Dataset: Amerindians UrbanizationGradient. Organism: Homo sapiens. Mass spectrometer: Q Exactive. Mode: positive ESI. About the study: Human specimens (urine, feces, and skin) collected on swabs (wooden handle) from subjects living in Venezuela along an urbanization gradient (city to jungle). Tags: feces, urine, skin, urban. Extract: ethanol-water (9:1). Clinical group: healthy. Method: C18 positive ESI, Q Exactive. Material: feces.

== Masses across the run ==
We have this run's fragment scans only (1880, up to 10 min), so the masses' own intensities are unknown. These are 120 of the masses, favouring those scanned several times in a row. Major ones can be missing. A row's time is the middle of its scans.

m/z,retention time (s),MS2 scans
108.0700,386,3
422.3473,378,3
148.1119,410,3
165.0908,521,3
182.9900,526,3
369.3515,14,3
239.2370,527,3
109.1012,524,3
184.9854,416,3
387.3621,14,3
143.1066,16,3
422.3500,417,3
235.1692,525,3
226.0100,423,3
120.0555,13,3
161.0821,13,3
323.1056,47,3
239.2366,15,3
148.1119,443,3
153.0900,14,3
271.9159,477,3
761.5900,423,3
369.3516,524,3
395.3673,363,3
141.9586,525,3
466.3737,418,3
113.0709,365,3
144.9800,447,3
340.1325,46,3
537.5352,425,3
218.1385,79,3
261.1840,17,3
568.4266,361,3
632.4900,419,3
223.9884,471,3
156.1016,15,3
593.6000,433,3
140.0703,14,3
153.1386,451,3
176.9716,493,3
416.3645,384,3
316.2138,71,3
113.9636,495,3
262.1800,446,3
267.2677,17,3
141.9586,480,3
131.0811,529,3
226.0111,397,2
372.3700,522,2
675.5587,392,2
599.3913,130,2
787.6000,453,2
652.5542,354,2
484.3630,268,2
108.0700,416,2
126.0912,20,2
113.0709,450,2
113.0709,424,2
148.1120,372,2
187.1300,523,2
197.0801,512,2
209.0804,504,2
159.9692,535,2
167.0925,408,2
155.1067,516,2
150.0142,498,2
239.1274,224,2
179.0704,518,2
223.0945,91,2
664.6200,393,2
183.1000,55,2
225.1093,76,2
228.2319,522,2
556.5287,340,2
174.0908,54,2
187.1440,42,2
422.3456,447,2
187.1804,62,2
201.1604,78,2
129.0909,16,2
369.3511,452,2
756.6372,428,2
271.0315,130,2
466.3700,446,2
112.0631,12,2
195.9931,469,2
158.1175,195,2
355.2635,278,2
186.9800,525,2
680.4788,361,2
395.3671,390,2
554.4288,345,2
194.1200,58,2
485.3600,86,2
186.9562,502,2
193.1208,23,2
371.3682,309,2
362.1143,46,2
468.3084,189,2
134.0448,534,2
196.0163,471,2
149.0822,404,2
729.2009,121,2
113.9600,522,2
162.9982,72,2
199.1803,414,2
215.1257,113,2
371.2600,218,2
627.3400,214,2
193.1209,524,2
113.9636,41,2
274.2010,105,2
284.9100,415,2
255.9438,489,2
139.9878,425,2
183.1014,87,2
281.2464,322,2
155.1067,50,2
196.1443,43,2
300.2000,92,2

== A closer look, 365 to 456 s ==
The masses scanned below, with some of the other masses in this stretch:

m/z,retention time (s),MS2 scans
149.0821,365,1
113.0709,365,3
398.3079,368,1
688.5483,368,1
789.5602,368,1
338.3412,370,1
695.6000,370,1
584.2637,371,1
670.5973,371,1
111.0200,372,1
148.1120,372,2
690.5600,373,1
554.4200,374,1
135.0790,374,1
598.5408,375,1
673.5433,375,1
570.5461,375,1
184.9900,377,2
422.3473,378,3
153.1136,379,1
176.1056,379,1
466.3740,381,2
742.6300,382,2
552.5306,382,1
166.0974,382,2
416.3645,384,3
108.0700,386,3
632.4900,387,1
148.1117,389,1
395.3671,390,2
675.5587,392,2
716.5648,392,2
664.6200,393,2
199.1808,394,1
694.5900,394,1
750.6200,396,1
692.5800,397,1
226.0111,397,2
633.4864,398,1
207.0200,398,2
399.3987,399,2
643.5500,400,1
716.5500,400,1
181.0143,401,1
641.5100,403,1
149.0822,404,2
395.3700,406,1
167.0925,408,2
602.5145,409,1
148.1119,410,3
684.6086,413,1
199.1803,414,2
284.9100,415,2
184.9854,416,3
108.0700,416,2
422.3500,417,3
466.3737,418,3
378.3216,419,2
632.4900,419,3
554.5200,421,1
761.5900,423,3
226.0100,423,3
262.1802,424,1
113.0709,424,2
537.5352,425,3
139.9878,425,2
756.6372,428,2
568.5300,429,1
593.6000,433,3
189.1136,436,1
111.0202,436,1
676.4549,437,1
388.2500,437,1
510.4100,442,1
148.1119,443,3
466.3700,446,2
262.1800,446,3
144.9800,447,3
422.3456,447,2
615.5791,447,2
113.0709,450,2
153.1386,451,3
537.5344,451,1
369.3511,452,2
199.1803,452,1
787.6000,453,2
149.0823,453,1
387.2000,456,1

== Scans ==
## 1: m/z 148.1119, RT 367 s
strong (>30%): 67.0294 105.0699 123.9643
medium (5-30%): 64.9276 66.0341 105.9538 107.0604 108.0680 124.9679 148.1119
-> Composition C10H14N+; not identified further. A better scan would help confirm this. Much of the strong signal is not assigned to this ion.

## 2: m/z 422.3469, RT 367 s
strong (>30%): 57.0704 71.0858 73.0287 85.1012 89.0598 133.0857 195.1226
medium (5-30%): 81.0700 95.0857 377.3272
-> C22H48NO6+; most likely C22H44O6 as [M+NH4]+. No structure assigned. Class: Carboxylic acids and derivatives.
Peak formulas, by exact mass: 377.3272 C21H45O5+ (loss of CH3NO) | 195.1226 C8H19O5+ | 95.0857 C7H11+ | 85.1012 C6H13+ | 81.0700 C6H9+ | 73.0287 C3H5O2+ | 71.0858 C5H11+ | 57.0704 C4H9+
Possible structures for C22H44O6 [M+NH4]+ (probability): CCCCCCCCCCCCCOCCOCCOCCOCCOC=O (in silico) (0.20) | none of these (0.80)

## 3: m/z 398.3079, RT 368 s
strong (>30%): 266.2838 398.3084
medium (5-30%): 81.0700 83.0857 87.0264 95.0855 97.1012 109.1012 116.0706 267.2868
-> Best ion formula, uncertain: C23H44NO2S+. A better scan would help confirm this.
Peak formulas, by exact mass: 398.3084 precursor | 266.2838 C18H36N+ | 116.0706 C5H10NO2+ | 109.1012 C8H13+ | 97.1012 C7H13+ | 95.0855 C7H11+ | 87.0264 C4H7S+ | 83.0857 C6H11+ | 81.0700 C6H9+
Possible structures for C23H43NO2S [M+H]+ (probability): CCCCCCCCC=CCCCCCCCCCC1NC(C(=O)O)CS1 (in silico) (0.10) | none of these (0.90)

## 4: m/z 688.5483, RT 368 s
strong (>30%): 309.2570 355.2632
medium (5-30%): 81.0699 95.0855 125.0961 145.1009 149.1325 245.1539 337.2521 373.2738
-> C42H74NO6+; most likely C42H70O6 as [M+NH4]+. No structure assigned. Class: Steroids and steroid derivatives.
Peak formulas, by exact mass: 373.2738 C24H37O3+ | 355.2632 C24H35O2+ | 337.2521 C24H33O+ | 309.2570 C23H33+ | 245.1539 C16H21O2+ | 149.1325 C11H17+ | 145.1009 C11H13+ | 125.0961 C8H13O+ | 95.0855 C7H11+ | 81.0699 C6H9+
Possible structures for C42H70O6 [M+NH4]+ (probability): cholic acid-C18:2, CCCCCC=CCC=CCCCCCCCC(=O)OC1CCC2(C)C(C1)CC(O)C1C2CC(O)C2(C)C(C(C)CCC(=O)O)CCC12 (0.24) | none of these (0.76)

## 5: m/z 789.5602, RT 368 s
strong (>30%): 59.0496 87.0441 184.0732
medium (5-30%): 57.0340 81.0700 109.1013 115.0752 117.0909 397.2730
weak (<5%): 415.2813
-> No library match. No confident formula. By mass alone: 109.1013 C8H13+, 87.0441 C4H7O2+, 81.0700 C6H9+, 59.0496 C3H7O+, 57.0340 C3H5O+.

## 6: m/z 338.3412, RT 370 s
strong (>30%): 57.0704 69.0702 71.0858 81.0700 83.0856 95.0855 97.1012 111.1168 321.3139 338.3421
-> C22H44NO+; most likely C22H43NO as [M+H]+. No structure assigned. Class: Fatty Acyls.
Peak formulas, by exact mass: 338.3421 precursor | 321.3139 C22H41O+ (loss of NH3) | 111.1168 C8H15+ | 97.1012 C7H13+ | 95.0855 C7H11+ | 83.0856 C6H11+ | 81.0700 C6H9+ | 71.0858 C5H11+ | 69.0702 C5H9+ | 57.0704 C4H9+

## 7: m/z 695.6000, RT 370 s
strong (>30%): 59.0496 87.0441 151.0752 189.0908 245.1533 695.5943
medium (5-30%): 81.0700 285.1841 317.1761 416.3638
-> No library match. Tentative formulas, best first: C46H79O4+, score 0.21. By mass alone: 87.0441 C4H7O2+, 81.0700 C6H9+, 59.0496 C3H7O+.

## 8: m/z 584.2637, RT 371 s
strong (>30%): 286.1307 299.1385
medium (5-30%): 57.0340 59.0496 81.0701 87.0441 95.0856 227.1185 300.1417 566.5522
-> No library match. No confident formula. By mass alone: 95.0856 C7H11+, 87.0441 C4H7O2+, 81.0701 C6H9+, 59.0496 C3H7O+, 57.0340 C3H5O+.

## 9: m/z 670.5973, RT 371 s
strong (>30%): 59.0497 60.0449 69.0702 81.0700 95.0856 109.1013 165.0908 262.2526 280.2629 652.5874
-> Tentatively the lipid Cer 40:1;O5 (C40H79NO6, [M+H]+).
Peak formulas, by exact mass: 652.5874 C40H78NO5+ (loss of H2O) | 280.2629 C18H34NO+ | 262.2526 C18H32N+ | 165.0908 C10H13O2+ | 109.1013 C8H13+ | 95.0856 C7H11+ | 81.0700 C6H9+ | 69.0702 C5H9+ | 60.0449 C2H6NO+ | 59.0497 C3H7O+

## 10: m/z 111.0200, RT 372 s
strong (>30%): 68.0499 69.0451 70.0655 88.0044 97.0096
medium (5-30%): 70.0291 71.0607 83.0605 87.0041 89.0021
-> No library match. No confident formula.

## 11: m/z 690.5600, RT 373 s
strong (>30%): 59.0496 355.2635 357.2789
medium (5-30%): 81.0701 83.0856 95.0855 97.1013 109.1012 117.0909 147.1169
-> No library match. No confident formula. By mass alone: 147.1169 C11H15+, 109.1012 C8H13+, 97.1013 C7H13+, 95.0855 C7H11+, 83.0856 C6H11+, 81.0701 C6H9+, 59.0496 C3H7O+.

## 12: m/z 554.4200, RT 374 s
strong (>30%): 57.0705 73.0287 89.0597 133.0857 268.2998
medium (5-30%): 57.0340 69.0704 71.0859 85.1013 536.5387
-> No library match. No confident formula. By mass alone: 89.0597 C4H9O2+, 85.1013 C6H13+, 73.0287 C3H5O2+, 71.0859 C5H11+, 69.0704 C5H9+, 57.0705 C4H9+, 57.0340 C3H5O+.

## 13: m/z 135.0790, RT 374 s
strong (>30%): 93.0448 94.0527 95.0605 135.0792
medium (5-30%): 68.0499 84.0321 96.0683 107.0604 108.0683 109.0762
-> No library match. No confident formula. Losses from the precursor: HCN to 108.0683. By mass alone: 107.0604 C6H7N2+, 95.0605 C5H7N2+, 93.0448 C5H5N2+, 68.0499 C4H6N+.

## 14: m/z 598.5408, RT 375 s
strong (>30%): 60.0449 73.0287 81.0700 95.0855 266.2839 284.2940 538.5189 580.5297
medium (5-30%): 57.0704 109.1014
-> Probably Cer 36:1;O4, C36H71NO5, as [M+H]+.
Peak formulas, by exact mass: 580.5297 C36H70NO4+ (loss of H2O) | 538.5189 C34H68NO3+ (loss of C2H4O2) | 284.2940 C18H38NO+ | 266.2839 C18H36N+ | 109.1014 C8H13+ | 95.0855 C7H11+ | 81.0700 C6H9+ | 73.0287 C3H5O2+ | 60.0449 C2H6NO+ | 57.0704 C4H9+

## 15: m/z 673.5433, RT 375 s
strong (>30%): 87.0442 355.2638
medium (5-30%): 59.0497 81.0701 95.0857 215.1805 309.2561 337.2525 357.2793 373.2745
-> Best ion formula, uncertain: C38H74NO8+. What was isolated is the M+1 isotope of that ion.

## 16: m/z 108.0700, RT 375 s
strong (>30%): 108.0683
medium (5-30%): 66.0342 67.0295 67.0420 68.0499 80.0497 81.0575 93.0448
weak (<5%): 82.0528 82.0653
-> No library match. No confident formula. By mass alone: 93.0448 C5H5N2+, 80.0497 C5H6N+, 68.0499 C4H6N+, 67.0295 C3H3N2+, 66.0342 C4H4N+.

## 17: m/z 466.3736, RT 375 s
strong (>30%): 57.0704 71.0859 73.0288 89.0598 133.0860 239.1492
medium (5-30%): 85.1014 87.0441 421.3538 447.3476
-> C24H52NO7+; most likely C24H48O7 as [M+NH4]+. No structure assigned. Class: Carboxylic acids and derivatives.
Peak formulas, by exact mass: 421.3538 C23H49O6+ (loss of CH3NO) | 239.1492 C10H23O6+ | 87.0441 C4H7O2+ | 85.1014 C6H13+ | 73.0288 C3H5O2+ | 71.0859 C5H11+ | 57.0704 C4H9+
Possible structures for C24H48O7 [M+NH4]+ (probability): CCCCCCCCCCCCCC(=O)OCCOCCOCCOCCOCCO (0.07) | CCCCCCCCCCCCCOCCOCCOCCOCCOCCOC=O (in silico) (0.07) | CCCCCCCCCCCCOCCOCCOCCOCCOCCOC(C)=O (0.04) | none of these (0.82)

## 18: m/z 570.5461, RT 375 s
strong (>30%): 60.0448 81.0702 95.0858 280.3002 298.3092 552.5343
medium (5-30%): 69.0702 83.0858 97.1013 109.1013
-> Tentatively the lipid Cer 35:0;O3 (C35H71NO4, [M+H]+).
Peak formulas, by exact mass: 552.5343 C35H70NO3+ (loss of H2O) | 298.3092 C19H40NO+ | 280.3002 C19H38N+ | 109.1013 C8H13+ | 97.1013 C7H13+ | 95.0858 C7H11+ | 83.0858 C6H11+ | 81.0702 C6H9+ | 69.0702 C5H9+ | 60.0448 C2H6NO+

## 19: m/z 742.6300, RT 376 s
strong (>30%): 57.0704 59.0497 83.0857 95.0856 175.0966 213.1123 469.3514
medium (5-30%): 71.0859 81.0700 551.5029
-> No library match. No confident formula. By mass alone: 95.0856 C7H11+, 83.0857 C6H11+, 81.0700 C6H9+, 71.0859 C5H11+, 59.0497 C3H7O+, 57.0704 C4H9+.

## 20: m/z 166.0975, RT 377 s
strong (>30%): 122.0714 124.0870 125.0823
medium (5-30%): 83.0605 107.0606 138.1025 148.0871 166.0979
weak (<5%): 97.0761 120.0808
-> C8H12N3O+; most likely C8H11N3O as [M+H]+. No structure assigned.
Peak formulas, by exact mass: 166.0979 precursor | 148.0871 C8H10N3+ (loss of H2O) | 138.1025 C7H12N3+ (loss of CO) | 124.0870 C6H10N3+ (loss of C2H2O) | 122.0714 C6H8N3+ (loss of C2H4O) | 107.0606 C6H7N2+ (loss of C2H5NO) | 97.0761 C5H9N2+ (loss of C3H3NO) | 83.0605 C4H7N2+ (loss of C4H5NO)
Possible structures for C8H11N3O [M+H]+ (probability): N-[(2-methylpyrimidin-4-yl)methyl]acetamide, CC(=O)NCc1ccnc(C)n1 (0.05) | CC(=O)Cc1cnc(C)nc1N (in silico) (0.05) | Cc1ncc(CCC=O)c(N)n1 (in silico) (0.03) | none of these (0.87)

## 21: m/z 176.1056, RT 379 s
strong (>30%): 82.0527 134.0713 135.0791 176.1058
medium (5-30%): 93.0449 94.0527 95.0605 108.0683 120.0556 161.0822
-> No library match. No confident formula. By mass alone: 161.0822 C8H9N4+, 134.0713 C7H8N3+, 120.0556 C6H6N3+.

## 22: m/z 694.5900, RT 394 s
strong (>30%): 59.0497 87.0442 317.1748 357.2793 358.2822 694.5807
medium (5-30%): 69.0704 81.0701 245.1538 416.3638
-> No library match. No confident formula. By mass alone: 87.0442 C4H7O2+, 81.0701 C6H9+, 69.0704 C5H9+, 59.0497 C3H7O+.

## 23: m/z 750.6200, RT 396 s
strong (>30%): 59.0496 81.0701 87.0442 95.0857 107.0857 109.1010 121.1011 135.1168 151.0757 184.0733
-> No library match. Tentative formulas, best first: C45H84NO7+, score 0.33; C52H80NO2+, score 0.10. By mass alone: 135.1168 C10H15+, 121.1011 C9H13+, 109.1010 C8H13+, 107.0857 C8H11+, 95.0857 C7H11+, 87.0442 C4H7O2+, 81.0701 C6H9+, 59.0496 C3H7O+.

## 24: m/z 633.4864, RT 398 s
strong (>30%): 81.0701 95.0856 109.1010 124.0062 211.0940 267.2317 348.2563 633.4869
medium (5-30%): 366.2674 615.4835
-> Best ion formula, uncertain: C37H70KO5+. Another ion of the same compound would help confirm this.

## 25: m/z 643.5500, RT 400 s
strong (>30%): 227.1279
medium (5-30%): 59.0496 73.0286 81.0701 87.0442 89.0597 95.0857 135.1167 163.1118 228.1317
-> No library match. Tentative formulas, best first: C38H75O7+, score 0.87. The first would be C38H74O7 as [M+H]+. Assuming C38H75O7+: fragments: 227.1279 C12H19O4+, 163.1118 C11H15O+, 135.1167 C10H15+, 95.0857 C7H11+, 87.0442 C4H7O2+, 81.0701 C6H9+, 73.0286 C3H5O2+, 59.0496 C3H7O+.

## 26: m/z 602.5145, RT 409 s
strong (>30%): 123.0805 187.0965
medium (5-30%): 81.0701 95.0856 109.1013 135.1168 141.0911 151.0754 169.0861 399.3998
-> C38H68NO4+; most likely C38H64O4 as [M+NH4]+. No structure assigned.
Peak formulas, by exact mass: 399.3998 C29H51+ | 187.0965 C9H15O4+ | 169.0861 C9H13O3+ | 151.0754 C9H11O2+ | 141.0911 C8H13O2+ | 135.1168 C10H15+ | 123.0805 C8H11O+ | 109.1013 C8H13+ | 95.0856 C7H11+ | 81.0701 C6H9+

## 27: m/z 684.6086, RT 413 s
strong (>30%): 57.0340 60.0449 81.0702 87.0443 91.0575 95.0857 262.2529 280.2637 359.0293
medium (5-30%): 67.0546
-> Tentatively the lipid Cer 41:1;O5 (C41H81NO6, [M+H]+).
Peak formulas, by exact mass: 280.2637 C18H34NO+ | 262.2529 C18H32N+ | 95.0857 C7H11+ | 87.0443 C4H7O2+ | 81.0702 C6H9+ | 67.0546 C5H7+ | 60.0449 C2H6NO+ | 57.0340 C3H5O+

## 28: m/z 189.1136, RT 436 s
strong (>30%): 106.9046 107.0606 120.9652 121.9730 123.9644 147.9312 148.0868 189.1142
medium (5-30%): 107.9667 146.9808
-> Best ion formula, uncertain: C10H13N4+. The call may need more than this one scan. Much of the strong signal is not assigned to this ion.

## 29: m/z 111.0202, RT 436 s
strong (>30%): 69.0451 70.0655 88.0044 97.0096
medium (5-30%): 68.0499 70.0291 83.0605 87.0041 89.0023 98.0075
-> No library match. No confident formula.

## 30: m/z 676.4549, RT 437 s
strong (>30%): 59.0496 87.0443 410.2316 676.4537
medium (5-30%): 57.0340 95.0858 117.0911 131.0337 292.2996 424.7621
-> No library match. No confident formula. By mass alone: 117.0911 C6H13O2+, 95.0858 C7H11+, 87.0443 C4H7O2+, 59.0496 C3H7O+, 57.0340 C3H5O+.

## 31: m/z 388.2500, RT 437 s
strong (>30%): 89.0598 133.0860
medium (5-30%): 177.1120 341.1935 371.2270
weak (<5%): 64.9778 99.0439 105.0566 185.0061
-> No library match. Tentative formulas, best first: C20H38NO4S+, score 0.68. By mass alone: 133.0860 C6H13O3+, 89.0598 C4H9O2+.

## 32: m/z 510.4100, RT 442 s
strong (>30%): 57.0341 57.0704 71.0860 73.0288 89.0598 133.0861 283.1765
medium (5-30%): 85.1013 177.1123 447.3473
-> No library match. No confident formula. By mass alone: 133.0861 C6H13O3+, 89.0598 C4H9O2+, 85.1013 C6H13+, 73.0288 C3H5O2+, 71.0860 C5H11+, 57.0704 C4H9+, 57.0341 C3H5O+.

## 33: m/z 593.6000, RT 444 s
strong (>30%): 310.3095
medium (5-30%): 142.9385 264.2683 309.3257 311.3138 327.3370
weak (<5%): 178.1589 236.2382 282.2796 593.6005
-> [M+H]+ of C38H76N2O2; probably CCCCCCCCCCCCCCCCCC(=O)NCCNC(=O)CCCCCCCCCCCCCCCCC or a near isomer. Class: Fatty Acyls.
Peak formulas, by exact mass: 593.6005 precursor | 327.3370 C20H43N2O+ | 310.3095 C20H40NO+ | 309.3257 C20H41N2+ | 282.2796 C18H36NO+ | 264.2683 C18H34N+

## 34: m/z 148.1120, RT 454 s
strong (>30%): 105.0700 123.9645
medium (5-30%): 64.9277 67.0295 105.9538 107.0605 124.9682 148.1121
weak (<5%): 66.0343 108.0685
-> Best ion formula, uncertain: C10H14N+. The call may need more than this one scan. Much of the strong signal is not assigned to this ion.

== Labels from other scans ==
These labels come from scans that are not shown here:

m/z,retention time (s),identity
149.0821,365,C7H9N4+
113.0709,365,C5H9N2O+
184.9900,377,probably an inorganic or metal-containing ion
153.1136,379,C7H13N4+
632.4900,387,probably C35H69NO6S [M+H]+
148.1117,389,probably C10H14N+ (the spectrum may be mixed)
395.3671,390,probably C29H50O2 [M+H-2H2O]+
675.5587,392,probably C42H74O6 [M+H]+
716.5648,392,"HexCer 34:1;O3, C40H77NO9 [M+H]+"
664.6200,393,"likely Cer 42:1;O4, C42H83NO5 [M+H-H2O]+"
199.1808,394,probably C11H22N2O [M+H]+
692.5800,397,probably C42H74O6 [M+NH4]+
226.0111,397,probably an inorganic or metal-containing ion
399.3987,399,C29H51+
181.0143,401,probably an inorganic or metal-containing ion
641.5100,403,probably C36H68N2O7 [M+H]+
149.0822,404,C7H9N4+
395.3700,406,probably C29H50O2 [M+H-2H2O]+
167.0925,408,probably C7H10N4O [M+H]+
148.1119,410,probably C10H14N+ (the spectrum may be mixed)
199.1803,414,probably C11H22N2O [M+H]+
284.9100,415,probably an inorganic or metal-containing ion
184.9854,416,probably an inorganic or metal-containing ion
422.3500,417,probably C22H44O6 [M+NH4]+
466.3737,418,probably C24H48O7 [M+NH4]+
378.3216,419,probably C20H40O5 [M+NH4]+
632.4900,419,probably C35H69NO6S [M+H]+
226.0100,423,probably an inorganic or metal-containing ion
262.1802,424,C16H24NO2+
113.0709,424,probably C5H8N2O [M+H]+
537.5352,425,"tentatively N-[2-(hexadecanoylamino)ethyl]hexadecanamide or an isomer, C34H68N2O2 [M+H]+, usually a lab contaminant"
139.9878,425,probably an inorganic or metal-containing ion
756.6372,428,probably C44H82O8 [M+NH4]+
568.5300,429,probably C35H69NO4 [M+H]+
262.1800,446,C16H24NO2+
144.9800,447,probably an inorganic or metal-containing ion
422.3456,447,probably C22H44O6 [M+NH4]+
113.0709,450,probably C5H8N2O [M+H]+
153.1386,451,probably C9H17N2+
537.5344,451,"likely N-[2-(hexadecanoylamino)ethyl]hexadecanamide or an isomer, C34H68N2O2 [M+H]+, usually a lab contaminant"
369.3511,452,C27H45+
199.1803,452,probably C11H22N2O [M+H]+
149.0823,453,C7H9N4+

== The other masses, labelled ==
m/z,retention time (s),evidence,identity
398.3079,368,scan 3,tentatively C23H44NO2S+
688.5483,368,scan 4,probably C42H70O6 [M+NH4]+
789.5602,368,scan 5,unassigned
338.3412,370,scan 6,probably C22H43NO [M+H]+
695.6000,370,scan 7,unassigned
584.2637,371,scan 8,unassigned
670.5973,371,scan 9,"tentatively Cer 40:1;O5, C40H79NO6 [M+H]+"
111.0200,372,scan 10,unassigned
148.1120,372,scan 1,probably C10H14N+ (the spectrum may be mixed)
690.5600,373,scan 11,unassigned
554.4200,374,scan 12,unassigned
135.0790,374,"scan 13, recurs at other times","unassigned (perhaps background, or a peak's tail)"
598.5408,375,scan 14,"likely Cer 36:1;O4, C36H71NO5 [M+H]+"
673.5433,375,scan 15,perhaps an isotope peak of C38H74NO8+
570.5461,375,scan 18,"tentatively Cer 35:0;O3, C35H71NO4 [M+H]+"
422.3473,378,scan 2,probably C22H44O6 [M+NH4]+
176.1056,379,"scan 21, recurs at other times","unassigned (perhaps background, or a peak's tail)"
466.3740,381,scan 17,probably C24H48O7 [M+NH4]+
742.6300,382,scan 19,unassigned
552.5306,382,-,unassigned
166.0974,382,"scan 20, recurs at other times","probably C8H11N3O [M+H]+ (perhaps background, or a peak's tail)"
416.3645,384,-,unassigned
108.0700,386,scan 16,unassigned
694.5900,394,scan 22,unassigned
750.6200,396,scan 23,unassigned
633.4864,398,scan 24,tentatively C37H70KO5+
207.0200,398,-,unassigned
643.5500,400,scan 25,unassigned
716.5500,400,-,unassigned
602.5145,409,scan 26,probably C38H64O4 [M+NH4]+
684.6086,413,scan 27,"tentatively Cer 41:1;O5, C41H81NO6 [M+H]+"
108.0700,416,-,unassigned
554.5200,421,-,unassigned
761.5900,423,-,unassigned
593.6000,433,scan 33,"likely CCCCCCCCCCCCCCCCCC(=O)NCCNC(=O)CCCCCCCCCCCCCCCCC or an isomer, C38H76N2O2 [M+H]+, usually a lab contaminant"
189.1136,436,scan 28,tentatively C10H13N4+ (the spectrum may be mixed)
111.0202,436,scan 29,unassigned
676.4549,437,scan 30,unassigned
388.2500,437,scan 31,unassigned
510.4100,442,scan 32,unassigned
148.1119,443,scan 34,tentatively C10H14N+ (the spectrum may be mixed)
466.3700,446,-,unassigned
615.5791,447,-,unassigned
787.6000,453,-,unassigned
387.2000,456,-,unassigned